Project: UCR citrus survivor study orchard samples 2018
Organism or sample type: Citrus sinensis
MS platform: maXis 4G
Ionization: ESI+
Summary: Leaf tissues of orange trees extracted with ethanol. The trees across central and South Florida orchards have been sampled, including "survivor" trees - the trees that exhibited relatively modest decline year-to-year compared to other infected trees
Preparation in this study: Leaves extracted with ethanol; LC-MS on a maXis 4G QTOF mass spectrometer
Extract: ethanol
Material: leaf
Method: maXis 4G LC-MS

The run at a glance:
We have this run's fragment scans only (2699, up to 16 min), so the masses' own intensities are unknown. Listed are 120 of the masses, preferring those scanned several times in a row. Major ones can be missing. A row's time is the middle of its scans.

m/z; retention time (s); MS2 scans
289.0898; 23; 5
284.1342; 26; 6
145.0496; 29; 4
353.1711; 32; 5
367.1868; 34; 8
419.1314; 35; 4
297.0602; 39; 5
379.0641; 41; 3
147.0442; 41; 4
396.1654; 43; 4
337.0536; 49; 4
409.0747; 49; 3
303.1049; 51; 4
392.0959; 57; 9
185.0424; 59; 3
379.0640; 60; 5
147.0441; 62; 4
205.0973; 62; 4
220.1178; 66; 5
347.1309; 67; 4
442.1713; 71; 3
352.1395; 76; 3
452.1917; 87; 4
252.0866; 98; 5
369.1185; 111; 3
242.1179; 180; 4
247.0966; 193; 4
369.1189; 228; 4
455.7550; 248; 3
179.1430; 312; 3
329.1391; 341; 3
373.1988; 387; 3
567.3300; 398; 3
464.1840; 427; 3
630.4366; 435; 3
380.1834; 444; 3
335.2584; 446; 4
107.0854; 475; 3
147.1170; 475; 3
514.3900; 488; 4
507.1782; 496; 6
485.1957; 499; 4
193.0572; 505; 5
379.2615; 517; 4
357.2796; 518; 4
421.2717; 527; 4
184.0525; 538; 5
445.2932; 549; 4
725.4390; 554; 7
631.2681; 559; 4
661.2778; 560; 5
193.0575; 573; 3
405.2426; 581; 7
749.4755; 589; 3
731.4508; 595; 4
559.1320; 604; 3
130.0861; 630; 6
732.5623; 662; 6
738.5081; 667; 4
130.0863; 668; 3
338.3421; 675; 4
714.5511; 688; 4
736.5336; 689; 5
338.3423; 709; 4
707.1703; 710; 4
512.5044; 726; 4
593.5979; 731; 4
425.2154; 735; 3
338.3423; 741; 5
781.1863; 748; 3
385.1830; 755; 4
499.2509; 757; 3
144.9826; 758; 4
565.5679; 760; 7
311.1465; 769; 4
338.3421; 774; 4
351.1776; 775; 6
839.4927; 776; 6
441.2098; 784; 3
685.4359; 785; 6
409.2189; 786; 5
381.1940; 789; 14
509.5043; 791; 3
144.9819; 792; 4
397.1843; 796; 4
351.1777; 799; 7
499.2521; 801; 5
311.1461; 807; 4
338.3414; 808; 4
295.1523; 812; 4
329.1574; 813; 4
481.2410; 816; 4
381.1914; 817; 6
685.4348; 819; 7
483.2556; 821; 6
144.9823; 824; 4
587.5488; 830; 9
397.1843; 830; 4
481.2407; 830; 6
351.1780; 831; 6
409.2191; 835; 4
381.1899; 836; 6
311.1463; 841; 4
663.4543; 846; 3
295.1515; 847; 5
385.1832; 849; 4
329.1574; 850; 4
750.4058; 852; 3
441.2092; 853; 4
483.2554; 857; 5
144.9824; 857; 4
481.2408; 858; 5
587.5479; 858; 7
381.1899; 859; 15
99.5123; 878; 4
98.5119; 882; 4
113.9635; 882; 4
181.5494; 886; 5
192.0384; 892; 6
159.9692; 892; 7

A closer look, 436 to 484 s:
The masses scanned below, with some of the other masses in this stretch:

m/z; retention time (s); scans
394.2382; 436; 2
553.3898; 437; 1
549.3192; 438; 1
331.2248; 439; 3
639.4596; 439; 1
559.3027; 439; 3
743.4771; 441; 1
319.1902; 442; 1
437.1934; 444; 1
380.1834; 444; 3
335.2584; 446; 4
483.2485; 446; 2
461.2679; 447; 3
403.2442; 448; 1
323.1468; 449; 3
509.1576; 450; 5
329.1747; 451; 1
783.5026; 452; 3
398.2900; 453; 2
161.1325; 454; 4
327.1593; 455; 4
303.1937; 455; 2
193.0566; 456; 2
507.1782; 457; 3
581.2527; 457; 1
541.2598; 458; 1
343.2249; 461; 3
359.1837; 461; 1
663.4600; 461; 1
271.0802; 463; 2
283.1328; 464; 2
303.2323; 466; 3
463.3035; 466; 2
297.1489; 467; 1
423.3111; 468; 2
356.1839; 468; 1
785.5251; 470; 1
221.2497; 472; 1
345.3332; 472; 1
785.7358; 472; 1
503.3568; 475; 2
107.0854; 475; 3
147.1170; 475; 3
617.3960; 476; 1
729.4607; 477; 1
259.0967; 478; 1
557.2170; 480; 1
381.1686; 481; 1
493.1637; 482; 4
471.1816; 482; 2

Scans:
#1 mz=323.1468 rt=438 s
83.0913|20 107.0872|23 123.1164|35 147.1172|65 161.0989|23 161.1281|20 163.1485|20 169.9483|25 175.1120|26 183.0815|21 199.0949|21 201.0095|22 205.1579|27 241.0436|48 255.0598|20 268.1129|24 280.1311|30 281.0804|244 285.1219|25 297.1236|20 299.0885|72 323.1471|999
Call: Small ions: 163.1485 C12H19+, 147.1172 C11H15+, 123.1164 C9H15+. No confident formula. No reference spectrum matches.

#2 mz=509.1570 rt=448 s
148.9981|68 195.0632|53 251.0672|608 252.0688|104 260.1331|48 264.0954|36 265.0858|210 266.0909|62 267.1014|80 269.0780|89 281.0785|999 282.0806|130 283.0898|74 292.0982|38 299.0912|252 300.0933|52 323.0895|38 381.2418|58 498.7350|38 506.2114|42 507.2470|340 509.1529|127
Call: Reads as metal adduct ion. Confidence 0.57.

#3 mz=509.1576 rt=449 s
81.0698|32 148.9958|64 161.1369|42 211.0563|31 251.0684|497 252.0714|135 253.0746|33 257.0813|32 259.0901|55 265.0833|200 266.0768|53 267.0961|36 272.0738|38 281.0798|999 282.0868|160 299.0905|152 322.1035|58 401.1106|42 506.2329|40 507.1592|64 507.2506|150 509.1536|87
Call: Reads as metal adduct ion. Confidence 0.57.

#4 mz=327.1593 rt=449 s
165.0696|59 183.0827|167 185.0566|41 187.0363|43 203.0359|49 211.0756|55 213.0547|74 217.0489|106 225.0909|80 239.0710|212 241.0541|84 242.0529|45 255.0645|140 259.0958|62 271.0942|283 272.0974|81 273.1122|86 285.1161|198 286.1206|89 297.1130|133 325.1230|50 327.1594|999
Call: Likely formula C20H22O4 ([M+H]+, ion C20H23O4+).

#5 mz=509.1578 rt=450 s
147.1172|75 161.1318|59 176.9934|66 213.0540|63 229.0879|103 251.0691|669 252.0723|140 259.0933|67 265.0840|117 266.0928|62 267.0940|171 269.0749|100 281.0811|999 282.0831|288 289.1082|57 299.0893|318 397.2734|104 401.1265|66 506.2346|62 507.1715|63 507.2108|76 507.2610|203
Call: Reads as metal adduct ion. Confidence 0.57.

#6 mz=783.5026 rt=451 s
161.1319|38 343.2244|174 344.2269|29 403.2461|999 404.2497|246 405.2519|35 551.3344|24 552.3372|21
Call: Tentative composition C44H72NaO10+. Confidence 0.85. Likely class: Prenol lipids.
Peak assignments: 343.2244 C20H32NaO3+

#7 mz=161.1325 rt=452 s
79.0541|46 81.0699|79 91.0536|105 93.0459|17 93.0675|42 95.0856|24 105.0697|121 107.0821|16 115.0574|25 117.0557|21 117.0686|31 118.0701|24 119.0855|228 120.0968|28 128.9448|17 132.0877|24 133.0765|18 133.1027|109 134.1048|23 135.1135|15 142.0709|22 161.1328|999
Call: Composition C12H17+; not identified further. This scan alone may not settle the call. Confidence 0.98.
Peak assignments: 79.0541 C6H7+ (loss of C6H10); 81.0699 C6H9+ (loss of C6H8); 91.0536 C7H7+ (loss of C5H10); 95.0856 C7H11+ (loss of C5H6); 105.0697 C8H9+ (loss of C4H8); 119.0855 C9H11+ (loss of C3H6); 161.1328 C12H17+ (precursor)

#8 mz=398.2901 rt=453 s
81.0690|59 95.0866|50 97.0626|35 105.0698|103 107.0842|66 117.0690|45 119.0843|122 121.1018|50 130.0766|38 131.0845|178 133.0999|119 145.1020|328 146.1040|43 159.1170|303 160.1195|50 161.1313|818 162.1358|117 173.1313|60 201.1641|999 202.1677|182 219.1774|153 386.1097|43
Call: Tentative composition C22H40NO5+. This ion alone may not settle the call. Confidence 0.87.
Peak assignments: 81.0690 C6H9+; 105.0698 C8H9+; 117.0690 C9H9+; 121.1018 C9H13+; 145.1020 C11H13+; 159.1170 C12H15+; 201.1641 C15H21+

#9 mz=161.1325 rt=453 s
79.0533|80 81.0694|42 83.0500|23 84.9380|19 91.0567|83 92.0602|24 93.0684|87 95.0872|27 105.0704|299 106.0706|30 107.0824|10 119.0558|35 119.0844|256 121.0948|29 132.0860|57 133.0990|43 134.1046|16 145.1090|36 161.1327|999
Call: Composition C12H17+; not identified further. This scan alone may not settle the call.

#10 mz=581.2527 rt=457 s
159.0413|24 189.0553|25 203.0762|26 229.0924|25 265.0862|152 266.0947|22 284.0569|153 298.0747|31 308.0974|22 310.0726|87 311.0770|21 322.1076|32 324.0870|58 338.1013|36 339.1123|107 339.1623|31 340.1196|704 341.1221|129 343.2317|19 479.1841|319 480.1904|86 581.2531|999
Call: Candidate ion formulas, none certain: C28H41N2O9S+, score 0.11. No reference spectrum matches.

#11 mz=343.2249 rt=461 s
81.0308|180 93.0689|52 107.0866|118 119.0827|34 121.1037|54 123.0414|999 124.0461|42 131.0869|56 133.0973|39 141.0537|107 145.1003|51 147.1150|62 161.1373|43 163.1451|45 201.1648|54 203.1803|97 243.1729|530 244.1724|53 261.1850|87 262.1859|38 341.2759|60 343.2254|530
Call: Likely formula C20H32O3 ([M+Na]+, ion C20H32NaO3+). Confidence 0.94. Likely class: Prenol lipids.
Peak assignments: 81.0308 C3H6NaO+; 93.0689 C7H9+; 123.0414 C5H8NaO2+; 141.0537 C7H9O3+; 145.1003 C11H13+; 201.1648 C15H21+; 203.1803 C15H23+; 243.1729 C15H24NaO+; 261.1850 C17H25O2+ (loss of C3H7NaO); 343.2254 C20H32NaO3+ (precursor)

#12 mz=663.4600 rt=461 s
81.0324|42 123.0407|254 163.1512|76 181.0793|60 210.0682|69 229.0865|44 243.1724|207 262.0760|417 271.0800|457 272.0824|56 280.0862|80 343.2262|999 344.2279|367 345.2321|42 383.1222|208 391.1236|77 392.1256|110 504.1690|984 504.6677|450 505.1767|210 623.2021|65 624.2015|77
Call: Appears at about the same time as scan 11, and together they fit one molecule, C20H32O3, as [M+Na]+ there and [2M+Na]+ here. The ion is then C40H64NaO6+.

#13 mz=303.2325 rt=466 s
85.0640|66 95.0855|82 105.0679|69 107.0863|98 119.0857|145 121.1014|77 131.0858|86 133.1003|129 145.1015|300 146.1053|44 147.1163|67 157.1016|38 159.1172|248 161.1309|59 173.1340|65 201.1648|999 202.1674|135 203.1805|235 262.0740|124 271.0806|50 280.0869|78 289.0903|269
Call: Composition C20H31O2+; not identified further. Confidence 1.00. Likely class: Prenol lipids.
Peak assignments: 85.0640 C5H9O+; 95.0855 C7H11+; 107.0863 C8H11+; 119.0857 C9H11+; 121.1014 C9H13+; 131.0858 C10H11+; 133.1003 C10H13+; 145.1015 C11H13+; 147.1163 C11H15+; 159.1172 C12H15+; 201.1648 C15H21+; 203.1805 C15H23+

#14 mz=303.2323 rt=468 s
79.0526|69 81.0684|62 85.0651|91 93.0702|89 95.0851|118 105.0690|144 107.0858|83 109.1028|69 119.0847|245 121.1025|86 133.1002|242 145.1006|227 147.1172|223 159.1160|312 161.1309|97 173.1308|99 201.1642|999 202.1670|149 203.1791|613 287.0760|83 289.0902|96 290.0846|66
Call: Composition C20H31O2+; not identified further. Confidence 1.00. Likely class: Prenol lipids.
Peak assignments: 85.0651 C5H9O+; 93.0702 C7H9+; 95.0851 C7H11+; 105.0690 C8H9+; 107.0858 C8H11+; 119.0847 C9H11+; 145.1006 C11H13+; 147.1172 C11H15+; 159.1160 C12H15+; 201.1642 C15H21+; 203.1791 C15H23+

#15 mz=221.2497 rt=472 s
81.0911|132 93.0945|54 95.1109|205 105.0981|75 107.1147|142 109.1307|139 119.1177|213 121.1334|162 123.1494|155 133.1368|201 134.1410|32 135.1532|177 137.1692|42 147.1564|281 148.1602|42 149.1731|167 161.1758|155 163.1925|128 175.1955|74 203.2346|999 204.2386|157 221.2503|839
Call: No confident formula. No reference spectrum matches.

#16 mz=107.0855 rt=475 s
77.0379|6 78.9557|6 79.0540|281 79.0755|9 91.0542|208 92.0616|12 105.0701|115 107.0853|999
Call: Composition C8H11+; not identified further. Confidence 1.00.
Peak assignments: 79.0540 C6H7+ (loss of C2H4); 91.0542 C7H7+ (loss of CH4); 107.0853 C8H11+ (precursor)

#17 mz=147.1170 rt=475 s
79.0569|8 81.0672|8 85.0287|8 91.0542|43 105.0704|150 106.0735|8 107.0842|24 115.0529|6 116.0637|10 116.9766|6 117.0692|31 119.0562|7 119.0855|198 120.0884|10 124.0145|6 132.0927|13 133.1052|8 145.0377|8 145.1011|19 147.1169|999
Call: Composition C11H15+; not identified further. Confidence 1.00.
Peak assignments: 91.0542 C7H7+ (loss of C4H8); 105.0704 C8H9+ (loss of C3H6); 117.0692 C9H9+ (loss of C2H6); 119.0855 C9H11+ (loss of C2H4); 147.1169 C11H15+ (precursor)

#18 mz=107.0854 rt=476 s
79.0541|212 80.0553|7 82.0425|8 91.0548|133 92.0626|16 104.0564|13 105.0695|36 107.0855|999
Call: Composition C8H11+; not identified further. Confidence 1.00.
Peak assignments: 79.0541 C6H7+ (loss of C2H4); 91.0548 C7H7+ (loss of CH4); 107.0855 C8H11+ (precursor)

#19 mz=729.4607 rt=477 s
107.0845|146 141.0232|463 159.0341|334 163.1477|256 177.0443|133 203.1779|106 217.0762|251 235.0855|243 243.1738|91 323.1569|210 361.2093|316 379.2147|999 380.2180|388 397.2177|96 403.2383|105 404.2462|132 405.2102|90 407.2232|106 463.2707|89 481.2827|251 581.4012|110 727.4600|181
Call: Small ions: 163.1477 C12H19+. No confident formula. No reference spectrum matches.

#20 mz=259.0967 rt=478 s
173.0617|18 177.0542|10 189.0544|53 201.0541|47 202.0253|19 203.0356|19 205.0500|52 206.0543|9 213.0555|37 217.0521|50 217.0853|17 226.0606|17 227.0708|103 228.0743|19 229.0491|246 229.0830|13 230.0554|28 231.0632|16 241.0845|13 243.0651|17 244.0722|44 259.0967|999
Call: Likely formula C15H14O4 ([M+H]+, ion C15H15O4+). Confidence 0.91. Likely class: Coumarins and derivatives.
Peak assignments: 177.0542 C10H9O3+ (loss of C5H6O); 189.0544 C11H9O3+ (loss of C4H6O); 201.0541 C12H9O3+ (loss of C3H6O); 205.0500 C11H9O4+ (loss of C4H6); 213.0555 C13H9O3+ (loss of C2H6O); 217.0853 C13H13O3+ (loss of C2H2O); 227.0708 C14H11O3+ (loss of CH4O); 229.0491 C13H9O4+ (loss of C2H6); 243.0651 C14H11O4+ (loss of CH4); 244.0722 C14H12O4+•; 259.0967 C15H15O4+ (precursor)
Structure candidates for C15H14O4 [M+H]+, most likely first: Xanthoxyletin, COc1c2c(cc3oc(=O)ccc13)OC(C)(C)C=C2 (0.24); 5-Methoxyseselin, COc1cc2c(c3oc(=O)ccc13)C=CC(C)(C)O2 (0.07); not listed (0.69)

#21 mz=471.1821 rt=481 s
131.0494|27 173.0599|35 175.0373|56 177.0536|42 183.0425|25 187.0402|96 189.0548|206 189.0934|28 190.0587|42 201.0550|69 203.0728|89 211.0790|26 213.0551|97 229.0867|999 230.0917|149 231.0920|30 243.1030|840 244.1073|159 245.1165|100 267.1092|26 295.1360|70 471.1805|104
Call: Likely formula C29H26O6 ([M+H]+, ion C29H27O6+). This ion alone may not settle the call. Confidence 0.73.
Peak assignments: 189.0548 C11H9O3+; 201.0550 C12H9O3+; 213.0551 C13H9O3+; 229.0867 C14H13O3+; 245.1165 C15H17O3+; 471.1805 C29H27O6+ (precursor)

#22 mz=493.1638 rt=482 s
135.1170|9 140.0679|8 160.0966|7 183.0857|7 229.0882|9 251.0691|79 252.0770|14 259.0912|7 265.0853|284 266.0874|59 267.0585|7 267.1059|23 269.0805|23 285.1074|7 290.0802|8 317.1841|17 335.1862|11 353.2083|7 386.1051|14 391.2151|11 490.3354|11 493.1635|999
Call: Likely formula C29H26O6 ([M+Na]+, ion C29H26NaO6+). This scan alone may not settle the call. Confidence 0.77.
Peak assignments: 251.0691 C14H12NaO3+; 265.0853 C17H13O3+; 269.0805 C16H13O4+; 493.1635 C29H26NaO6+ (precursor)

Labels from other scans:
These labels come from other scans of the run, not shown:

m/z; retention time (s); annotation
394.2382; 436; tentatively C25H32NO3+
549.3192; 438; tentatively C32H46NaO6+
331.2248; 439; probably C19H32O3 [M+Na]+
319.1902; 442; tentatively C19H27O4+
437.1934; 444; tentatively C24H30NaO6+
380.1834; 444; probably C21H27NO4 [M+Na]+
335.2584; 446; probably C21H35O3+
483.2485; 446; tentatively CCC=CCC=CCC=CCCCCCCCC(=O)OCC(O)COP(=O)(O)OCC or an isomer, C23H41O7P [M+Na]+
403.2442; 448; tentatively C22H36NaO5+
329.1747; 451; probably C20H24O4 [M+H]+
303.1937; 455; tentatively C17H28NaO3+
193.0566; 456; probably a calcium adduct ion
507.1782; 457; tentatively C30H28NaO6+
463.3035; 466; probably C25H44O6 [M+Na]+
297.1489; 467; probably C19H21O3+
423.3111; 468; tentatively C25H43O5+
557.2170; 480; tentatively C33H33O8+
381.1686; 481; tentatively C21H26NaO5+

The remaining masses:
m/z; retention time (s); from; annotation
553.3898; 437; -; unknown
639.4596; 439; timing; probably [2M+Na]+ of the molecule that gives 331.2248 (C19H32O3)
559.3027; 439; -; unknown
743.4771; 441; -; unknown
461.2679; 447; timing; probably [M+H]+ of the molecule that gives 483.2485 (tentatively CCC=CCC=CCC=CCCCCCCCC(=O)OCC(O)COP(=O)(O)OCC or an isomer)
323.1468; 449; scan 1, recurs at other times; unknown (perhaps background, or a peak's tail)
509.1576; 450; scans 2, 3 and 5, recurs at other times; probably a metal adduct ion (perhaps background, or a peak's tail)
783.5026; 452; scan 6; tentatively C44H72NaO10+
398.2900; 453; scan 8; tentatively C22H40NO5+
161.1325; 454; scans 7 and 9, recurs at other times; probably C12H17+ (perhaps background, or a peak's tail)
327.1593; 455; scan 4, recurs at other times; probably C20H22O4 [M+H]+ (perhaps background, or a peak's tail)
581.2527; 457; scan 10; unknown
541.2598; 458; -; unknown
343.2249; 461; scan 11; probably C20H32O3 [M+Na]+
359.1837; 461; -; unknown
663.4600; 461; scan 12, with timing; probably [2M+Na]+ of the molecule that gives 343.2249 (C20H32O3)
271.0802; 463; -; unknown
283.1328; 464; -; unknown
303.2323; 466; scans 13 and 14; C20H31O2+
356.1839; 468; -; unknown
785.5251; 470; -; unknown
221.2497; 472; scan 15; unknown
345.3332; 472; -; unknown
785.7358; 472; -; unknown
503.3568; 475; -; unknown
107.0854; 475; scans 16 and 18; C8H11+
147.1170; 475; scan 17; C11H15+
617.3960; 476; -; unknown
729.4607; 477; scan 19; unknown
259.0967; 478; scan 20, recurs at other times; probably C15H14O4 [M+H]+ (perhaps background, or a peak's tail)
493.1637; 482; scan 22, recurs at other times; probably C29H26O6 [M+Na]+ (perhaps background, or a peak's tail)
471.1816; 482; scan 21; probably C29H26O6 [M+H]+

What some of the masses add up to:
- At 439 s, 2 masses probably come from one molecule, C19H32O3: 331.2248 [M+Na]+ and 639.4596 [2M+Na]+.
- At 446 s, 2 masses probably come from one molecule, tentatively CCC=CCC=CCC=CCCCCCCCC(=O)OCC(O)COP(=O)(O)OCC or an isomer (C23H41O7P): 483.2485 [M+Na]+ and 461.2679 [M+H]+.
- At 461 s, 2 masses probably come from one molecule, C20H32O3: 343.2249 [M+Na]+ and 663.4600 [2M+Na]+.